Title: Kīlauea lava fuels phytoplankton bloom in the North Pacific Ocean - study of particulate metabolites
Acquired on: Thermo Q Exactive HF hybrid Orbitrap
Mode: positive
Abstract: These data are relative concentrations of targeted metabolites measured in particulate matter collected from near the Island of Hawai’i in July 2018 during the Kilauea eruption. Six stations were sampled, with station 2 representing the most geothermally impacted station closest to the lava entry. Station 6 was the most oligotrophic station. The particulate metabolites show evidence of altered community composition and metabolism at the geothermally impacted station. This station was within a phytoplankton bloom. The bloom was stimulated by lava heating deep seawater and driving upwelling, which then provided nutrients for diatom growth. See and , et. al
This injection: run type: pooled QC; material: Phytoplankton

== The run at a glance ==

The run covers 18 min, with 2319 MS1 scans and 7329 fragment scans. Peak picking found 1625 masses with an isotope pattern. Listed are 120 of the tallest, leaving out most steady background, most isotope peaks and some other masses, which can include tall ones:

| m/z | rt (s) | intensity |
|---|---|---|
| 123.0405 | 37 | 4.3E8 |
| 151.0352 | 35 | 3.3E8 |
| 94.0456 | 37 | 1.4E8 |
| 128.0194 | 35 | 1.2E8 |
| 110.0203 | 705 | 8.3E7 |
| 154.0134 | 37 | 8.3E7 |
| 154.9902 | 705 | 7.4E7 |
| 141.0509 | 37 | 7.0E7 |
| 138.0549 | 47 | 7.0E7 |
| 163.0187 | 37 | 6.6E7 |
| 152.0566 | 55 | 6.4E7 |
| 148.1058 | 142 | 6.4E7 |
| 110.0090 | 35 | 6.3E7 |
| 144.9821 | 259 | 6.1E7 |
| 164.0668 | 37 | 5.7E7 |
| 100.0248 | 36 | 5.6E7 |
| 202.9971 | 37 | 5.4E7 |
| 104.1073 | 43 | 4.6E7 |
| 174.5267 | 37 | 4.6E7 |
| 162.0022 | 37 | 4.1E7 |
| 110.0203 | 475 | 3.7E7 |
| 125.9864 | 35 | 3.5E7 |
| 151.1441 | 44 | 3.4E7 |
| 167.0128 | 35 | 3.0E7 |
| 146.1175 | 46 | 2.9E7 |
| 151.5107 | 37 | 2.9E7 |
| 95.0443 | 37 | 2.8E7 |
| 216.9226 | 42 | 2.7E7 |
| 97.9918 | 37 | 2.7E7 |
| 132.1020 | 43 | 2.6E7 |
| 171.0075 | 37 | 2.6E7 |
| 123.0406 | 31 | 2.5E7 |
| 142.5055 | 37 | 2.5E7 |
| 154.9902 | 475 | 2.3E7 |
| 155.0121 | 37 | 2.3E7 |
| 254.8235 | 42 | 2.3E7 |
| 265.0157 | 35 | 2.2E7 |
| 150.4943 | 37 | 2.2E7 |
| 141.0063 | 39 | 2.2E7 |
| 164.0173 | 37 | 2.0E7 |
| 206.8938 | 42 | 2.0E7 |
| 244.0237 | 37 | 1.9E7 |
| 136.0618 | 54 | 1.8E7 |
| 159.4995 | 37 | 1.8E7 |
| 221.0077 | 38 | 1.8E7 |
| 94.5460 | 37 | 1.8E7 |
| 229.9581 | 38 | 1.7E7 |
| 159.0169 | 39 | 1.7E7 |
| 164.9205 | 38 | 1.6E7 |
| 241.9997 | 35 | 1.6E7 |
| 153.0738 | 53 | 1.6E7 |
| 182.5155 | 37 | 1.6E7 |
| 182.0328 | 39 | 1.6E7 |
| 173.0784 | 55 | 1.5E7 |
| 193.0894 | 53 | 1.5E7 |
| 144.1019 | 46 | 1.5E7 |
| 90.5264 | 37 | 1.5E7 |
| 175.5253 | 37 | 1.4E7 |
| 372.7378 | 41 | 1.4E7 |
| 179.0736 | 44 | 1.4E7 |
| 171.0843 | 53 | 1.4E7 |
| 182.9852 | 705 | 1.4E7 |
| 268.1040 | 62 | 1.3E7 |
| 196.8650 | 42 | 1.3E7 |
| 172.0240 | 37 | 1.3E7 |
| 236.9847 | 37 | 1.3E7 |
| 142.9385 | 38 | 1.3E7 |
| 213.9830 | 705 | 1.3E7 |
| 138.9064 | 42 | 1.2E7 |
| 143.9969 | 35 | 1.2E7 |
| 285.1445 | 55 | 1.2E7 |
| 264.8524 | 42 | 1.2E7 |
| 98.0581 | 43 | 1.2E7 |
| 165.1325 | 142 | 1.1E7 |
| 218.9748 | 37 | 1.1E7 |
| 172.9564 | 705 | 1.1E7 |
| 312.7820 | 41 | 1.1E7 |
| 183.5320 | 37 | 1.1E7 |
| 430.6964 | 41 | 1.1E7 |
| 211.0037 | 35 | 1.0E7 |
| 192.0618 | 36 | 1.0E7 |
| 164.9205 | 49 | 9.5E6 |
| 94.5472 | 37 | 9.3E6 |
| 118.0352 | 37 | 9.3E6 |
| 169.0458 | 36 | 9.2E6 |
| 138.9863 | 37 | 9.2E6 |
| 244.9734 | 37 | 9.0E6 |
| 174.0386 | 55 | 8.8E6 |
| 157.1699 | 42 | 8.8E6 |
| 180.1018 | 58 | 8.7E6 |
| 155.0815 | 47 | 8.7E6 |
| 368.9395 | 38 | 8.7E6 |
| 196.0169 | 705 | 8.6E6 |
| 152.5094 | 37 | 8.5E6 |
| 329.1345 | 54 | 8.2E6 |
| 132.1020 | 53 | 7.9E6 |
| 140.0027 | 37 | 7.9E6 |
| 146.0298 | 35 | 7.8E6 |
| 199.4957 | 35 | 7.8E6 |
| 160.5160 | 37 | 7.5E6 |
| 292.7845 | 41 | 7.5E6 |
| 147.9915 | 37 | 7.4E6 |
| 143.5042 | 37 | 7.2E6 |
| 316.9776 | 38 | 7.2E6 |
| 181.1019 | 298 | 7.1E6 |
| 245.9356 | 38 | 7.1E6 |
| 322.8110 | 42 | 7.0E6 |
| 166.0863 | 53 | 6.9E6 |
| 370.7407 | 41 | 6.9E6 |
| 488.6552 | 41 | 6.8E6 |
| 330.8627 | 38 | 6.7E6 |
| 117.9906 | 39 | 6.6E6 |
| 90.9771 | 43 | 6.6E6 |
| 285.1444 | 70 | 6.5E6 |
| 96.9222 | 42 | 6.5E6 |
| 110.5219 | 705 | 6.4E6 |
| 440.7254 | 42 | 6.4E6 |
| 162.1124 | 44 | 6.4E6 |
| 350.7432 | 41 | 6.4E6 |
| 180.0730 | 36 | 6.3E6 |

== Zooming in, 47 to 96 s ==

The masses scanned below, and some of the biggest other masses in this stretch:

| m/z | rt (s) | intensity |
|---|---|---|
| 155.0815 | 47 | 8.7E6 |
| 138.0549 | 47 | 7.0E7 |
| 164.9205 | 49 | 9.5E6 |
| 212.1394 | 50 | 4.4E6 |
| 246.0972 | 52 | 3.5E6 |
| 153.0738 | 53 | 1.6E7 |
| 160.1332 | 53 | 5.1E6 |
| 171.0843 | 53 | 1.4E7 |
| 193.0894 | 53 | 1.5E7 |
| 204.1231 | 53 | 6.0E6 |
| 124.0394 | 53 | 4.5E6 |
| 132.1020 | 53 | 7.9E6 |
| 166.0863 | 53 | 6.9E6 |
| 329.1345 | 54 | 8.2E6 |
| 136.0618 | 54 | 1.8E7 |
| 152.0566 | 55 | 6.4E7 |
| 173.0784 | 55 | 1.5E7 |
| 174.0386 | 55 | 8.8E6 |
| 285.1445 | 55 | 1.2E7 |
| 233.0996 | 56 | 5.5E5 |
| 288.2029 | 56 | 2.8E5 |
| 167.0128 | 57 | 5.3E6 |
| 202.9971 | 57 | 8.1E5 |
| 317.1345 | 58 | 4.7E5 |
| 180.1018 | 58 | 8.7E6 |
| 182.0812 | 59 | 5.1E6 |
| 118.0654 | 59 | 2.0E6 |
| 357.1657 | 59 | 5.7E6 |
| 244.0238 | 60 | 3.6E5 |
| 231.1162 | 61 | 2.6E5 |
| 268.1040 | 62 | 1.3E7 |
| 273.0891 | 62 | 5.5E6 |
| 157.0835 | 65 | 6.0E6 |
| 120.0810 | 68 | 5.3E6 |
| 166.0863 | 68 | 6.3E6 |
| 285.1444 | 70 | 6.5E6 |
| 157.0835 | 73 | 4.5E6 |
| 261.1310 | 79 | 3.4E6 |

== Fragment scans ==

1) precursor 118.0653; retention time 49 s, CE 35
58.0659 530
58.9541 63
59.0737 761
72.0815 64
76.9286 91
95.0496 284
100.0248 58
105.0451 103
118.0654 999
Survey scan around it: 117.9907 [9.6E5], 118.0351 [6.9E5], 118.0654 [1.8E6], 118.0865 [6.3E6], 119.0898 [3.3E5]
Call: Composition C8H8N+; not identified further. The spectrum may be mixed.

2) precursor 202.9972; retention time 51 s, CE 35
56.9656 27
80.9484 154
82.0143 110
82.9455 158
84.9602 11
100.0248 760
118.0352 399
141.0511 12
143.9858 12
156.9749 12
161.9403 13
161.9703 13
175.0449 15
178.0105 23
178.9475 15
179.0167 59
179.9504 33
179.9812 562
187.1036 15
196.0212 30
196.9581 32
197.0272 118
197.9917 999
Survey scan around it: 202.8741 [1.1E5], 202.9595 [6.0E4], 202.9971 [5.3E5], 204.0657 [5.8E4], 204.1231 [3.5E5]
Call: Probably not a sample metabolite as such: magnesium adduct ion, MgC4H7N2O4S+.

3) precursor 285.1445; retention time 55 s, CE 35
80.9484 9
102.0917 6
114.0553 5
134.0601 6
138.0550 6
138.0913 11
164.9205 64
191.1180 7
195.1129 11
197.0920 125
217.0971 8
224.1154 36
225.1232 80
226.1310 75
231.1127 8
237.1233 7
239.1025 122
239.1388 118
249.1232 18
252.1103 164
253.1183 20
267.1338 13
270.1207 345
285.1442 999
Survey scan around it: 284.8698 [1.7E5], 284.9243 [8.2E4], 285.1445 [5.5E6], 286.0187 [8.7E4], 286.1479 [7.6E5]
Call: [M+H]+ of C13H20N2O5, probably Palythene, CC=CNC1=C(OC)C(=NCC(=O)O)CC(O)(CO)C1.
Structure candidates for C13H20N2O5 [M+H]+, most likely first: Palythene, CC=CNC1=C(OC)C(=NCC(=O)O)CC(O)(CO)C1, p=76%; something else, p=24%
Annotated peaks: m/z 197.0920 C9H13N2O3+; m/z 224.1154 C11H16N2O3+•; m/z 225.1232 C11H17N2O3+ from *N=C1CC(O)(CO)CC(NC=CC)=C1OC; m/z 226.1310 C11H18N2O3+•; m/z 239.1025 C11H15N2O4+; m/z 239.1388 C12H19N2O3+; m/z 249.1232 C13H17N2O3+; m/z 252.1103 C12H16N2O4+•; m/z 253.1183 C12H17N2O4+; m/z 270.1207 C12H18N2O5+•; m/z 285.1442 C13H21N2O5+ (precursor)

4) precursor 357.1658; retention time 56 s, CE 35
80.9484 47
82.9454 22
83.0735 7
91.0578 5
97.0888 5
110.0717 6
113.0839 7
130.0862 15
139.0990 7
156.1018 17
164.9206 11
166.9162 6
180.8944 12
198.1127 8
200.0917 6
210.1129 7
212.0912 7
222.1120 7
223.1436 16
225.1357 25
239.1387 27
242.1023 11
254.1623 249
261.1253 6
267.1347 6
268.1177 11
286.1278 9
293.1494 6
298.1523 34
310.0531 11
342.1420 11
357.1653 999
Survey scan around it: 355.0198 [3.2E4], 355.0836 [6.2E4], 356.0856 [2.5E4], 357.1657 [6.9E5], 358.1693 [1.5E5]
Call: Candidate ion formulas, none certain: C16H25N2O7+ 0.34.

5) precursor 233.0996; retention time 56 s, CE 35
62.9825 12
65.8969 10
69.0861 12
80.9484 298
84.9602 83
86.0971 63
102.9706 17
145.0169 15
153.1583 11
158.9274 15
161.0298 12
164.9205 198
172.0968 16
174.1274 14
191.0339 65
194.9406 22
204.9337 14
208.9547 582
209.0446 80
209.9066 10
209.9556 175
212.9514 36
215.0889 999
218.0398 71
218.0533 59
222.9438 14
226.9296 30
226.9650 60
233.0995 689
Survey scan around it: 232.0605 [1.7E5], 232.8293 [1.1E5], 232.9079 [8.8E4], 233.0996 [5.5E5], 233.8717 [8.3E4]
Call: Tentative composition C8H18NaO6+.

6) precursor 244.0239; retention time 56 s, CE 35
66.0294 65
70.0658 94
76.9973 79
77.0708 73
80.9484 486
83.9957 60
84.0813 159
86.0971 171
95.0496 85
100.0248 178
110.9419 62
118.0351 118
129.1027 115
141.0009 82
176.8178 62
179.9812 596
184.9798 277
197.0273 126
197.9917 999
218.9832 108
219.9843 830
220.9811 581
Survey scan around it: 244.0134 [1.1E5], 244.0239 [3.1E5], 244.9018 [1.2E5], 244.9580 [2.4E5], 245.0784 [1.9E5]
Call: Unassigned.

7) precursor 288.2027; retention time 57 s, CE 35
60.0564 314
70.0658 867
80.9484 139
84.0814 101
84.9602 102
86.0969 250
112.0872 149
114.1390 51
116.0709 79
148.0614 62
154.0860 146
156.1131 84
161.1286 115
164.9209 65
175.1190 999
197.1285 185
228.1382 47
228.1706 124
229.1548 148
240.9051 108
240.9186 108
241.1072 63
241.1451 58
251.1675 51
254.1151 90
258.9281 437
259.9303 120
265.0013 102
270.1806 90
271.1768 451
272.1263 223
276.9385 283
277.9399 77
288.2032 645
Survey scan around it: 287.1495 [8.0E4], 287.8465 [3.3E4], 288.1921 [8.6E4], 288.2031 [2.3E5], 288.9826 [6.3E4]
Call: [M+H]+ of C12H25N5O3; a weak lead is isoleucylarginine, CCC(C)C(N)C(=O)NC(CCCN=C(N)N)C(=O)O or something close to it. Class: Carboxylic acids and derivatives.
Annotated peaks: m/z 70.0658 C4H8N+; m/z 84.0814 C5H10N+; m/z 86.0969 C5H12N+; m/z 112.0872 C5H10N3+; m/z 116.0709 C5H10NO2+; m/z 148.0614 C6H6N5+; m/z 154.0860 C8H12NO2+; m/z 156.1131 C7H14N3O+; m/z 161.1286 C7H17N2O2+; m/z 175.1190 C6H15N4O2+; m/z 197.1285 C10H17N2O2+; m/z 228.1706 C11H22N3O2+; m/z 229.1548 C11H21N2O3+; m/z 271.1768 C12H23N4O3+; m/z 288.2032 C12H26N5O3+ (precursor)

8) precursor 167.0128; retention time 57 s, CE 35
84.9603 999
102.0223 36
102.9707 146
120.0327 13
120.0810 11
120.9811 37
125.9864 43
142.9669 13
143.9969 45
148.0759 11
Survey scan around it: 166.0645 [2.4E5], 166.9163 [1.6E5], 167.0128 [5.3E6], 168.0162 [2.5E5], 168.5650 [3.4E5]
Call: Reads as inorganic or metal-containing ion.

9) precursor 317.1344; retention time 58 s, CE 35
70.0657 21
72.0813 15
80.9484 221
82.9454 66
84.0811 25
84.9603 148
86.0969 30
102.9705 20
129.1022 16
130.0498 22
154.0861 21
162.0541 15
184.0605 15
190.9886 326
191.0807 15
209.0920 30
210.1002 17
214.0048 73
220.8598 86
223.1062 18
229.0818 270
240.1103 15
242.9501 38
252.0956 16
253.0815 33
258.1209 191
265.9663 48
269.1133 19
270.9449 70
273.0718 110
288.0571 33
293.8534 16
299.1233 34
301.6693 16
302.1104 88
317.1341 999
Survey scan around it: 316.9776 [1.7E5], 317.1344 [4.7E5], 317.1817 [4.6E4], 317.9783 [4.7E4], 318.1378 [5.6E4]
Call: Tentative composition C13H21N2O7+. This spectrum alone may not be enough to confirm it.

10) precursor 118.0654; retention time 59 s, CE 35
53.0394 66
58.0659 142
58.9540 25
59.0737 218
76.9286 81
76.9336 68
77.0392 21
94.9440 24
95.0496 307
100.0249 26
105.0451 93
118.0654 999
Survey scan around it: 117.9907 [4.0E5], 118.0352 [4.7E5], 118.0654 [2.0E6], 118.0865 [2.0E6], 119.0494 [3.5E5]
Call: Tentative composition C8H8N+. The spectrum may be mixed.

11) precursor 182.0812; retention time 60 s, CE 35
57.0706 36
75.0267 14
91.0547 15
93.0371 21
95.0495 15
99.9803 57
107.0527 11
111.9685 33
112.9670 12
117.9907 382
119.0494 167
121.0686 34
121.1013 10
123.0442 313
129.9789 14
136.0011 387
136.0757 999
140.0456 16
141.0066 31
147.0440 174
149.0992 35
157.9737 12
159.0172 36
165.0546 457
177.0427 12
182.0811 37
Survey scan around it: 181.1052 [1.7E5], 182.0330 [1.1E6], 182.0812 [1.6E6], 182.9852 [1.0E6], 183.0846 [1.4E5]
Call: [M+H]+ of C9H11NO3, probably Tyrosine, NC(Cc1ccc(O)cc1)C(=O)O.
Structure candidates for C9H11NO3 [M+H]+, most likely first: Tyrosine, NC(Cc1ccc(O)cc1)C(=O)O, p=87%; something else, p=13%
Annotated peaks: m/z 119.0494 C8H7O+; m/z 123.0442 C7H7O2+; m/z 136.0757 C8H10NO+ tyrosine immonium; m/z 147.0440 C9H7O2+; m/z 165.0546 C9H9O3+; m/z 182.0811 C9H12NO3+ (precursor)

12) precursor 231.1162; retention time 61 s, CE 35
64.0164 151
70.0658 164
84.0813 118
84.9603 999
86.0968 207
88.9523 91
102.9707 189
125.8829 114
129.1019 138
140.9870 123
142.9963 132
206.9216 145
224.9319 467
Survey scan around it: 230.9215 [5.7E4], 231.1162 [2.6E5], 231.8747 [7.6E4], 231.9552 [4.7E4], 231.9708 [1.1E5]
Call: Not annotated.

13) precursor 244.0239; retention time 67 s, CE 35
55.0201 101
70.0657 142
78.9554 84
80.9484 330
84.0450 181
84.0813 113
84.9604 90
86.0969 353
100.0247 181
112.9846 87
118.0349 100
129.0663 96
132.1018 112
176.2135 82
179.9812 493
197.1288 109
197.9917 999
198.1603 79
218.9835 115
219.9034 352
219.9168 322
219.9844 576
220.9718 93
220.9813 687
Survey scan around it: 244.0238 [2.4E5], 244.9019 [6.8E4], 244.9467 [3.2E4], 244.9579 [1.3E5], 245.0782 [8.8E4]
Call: No annotation.

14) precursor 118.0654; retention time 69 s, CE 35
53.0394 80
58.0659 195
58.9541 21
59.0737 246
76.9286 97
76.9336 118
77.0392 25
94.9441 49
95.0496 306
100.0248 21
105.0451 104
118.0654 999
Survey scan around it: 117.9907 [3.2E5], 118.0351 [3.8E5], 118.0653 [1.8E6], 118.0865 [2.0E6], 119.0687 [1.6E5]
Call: Composition C8H8N+; not identified further. The spectrum may be mixed.

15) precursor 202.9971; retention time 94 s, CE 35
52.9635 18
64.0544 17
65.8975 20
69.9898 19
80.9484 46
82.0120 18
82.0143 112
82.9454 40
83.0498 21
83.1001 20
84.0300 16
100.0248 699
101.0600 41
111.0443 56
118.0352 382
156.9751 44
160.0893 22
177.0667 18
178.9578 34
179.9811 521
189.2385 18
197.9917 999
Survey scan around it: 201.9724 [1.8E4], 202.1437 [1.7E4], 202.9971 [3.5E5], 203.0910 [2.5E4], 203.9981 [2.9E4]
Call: Probably not a sample metabolite as such: magnesium adduct ion, MgC4H7N2O4S+.

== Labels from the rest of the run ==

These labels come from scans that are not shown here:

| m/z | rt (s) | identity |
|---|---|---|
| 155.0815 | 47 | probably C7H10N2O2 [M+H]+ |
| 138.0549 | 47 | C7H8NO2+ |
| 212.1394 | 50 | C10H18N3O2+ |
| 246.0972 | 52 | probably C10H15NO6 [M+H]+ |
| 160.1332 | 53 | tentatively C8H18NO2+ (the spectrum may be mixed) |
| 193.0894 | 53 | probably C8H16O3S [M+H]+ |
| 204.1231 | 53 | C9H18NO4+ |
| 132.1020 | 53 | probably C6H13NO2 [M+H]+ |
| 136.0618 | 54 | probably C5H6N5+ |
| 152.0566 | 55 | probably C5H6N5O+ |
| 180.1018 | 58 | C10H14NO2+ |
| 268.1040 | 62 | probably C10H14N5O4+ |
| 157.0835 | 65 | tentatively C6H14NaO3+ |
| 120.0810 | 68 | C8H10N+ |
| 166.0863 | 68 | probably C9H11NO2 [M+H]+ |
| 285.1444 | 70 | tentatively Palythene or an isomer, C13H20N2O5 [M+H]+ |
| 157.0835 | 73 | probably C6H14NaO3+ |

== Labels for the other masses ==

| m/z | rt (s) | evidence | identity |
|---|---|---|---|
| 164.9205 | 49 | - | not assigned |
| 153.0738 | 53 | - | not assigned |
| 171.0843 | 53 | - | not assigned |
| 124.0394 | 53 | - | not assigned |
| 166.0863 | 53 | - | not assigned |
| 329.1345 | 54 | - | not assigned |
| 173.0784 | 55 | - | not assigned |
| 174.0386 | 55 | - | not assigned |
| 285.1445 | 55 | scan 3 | likely Palythene, C13H20N2O5 [M+H]+ |
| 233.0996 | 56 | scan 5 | tentatively C8H18NaO6+ |
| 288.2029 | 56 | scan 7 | tentatively isoleucylarginine or an isomer, C12H25N5O3 [M+H]+ |
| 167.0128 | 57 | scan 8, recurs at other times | probably an inorganic or metal-containing ion (perhaps background, or a peak's tail) |
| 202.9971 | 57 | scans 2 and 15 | probably a magnesium adduct ion |
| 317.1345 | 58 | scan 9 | tentatively C13H21N2O7+ |
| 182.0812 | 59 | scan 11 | likely Tyrosine, C9H11NO3 [M+H]+ |
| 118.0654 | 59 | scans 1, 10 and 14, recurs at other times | probably C8H8N+ (the spectrum may be mixed) (perhaps background, or a peak's tail) |
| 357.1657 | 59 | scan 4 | not assigned |
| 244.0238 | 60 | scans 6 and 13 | not assigned |
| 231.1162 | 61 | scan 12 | not assigned |
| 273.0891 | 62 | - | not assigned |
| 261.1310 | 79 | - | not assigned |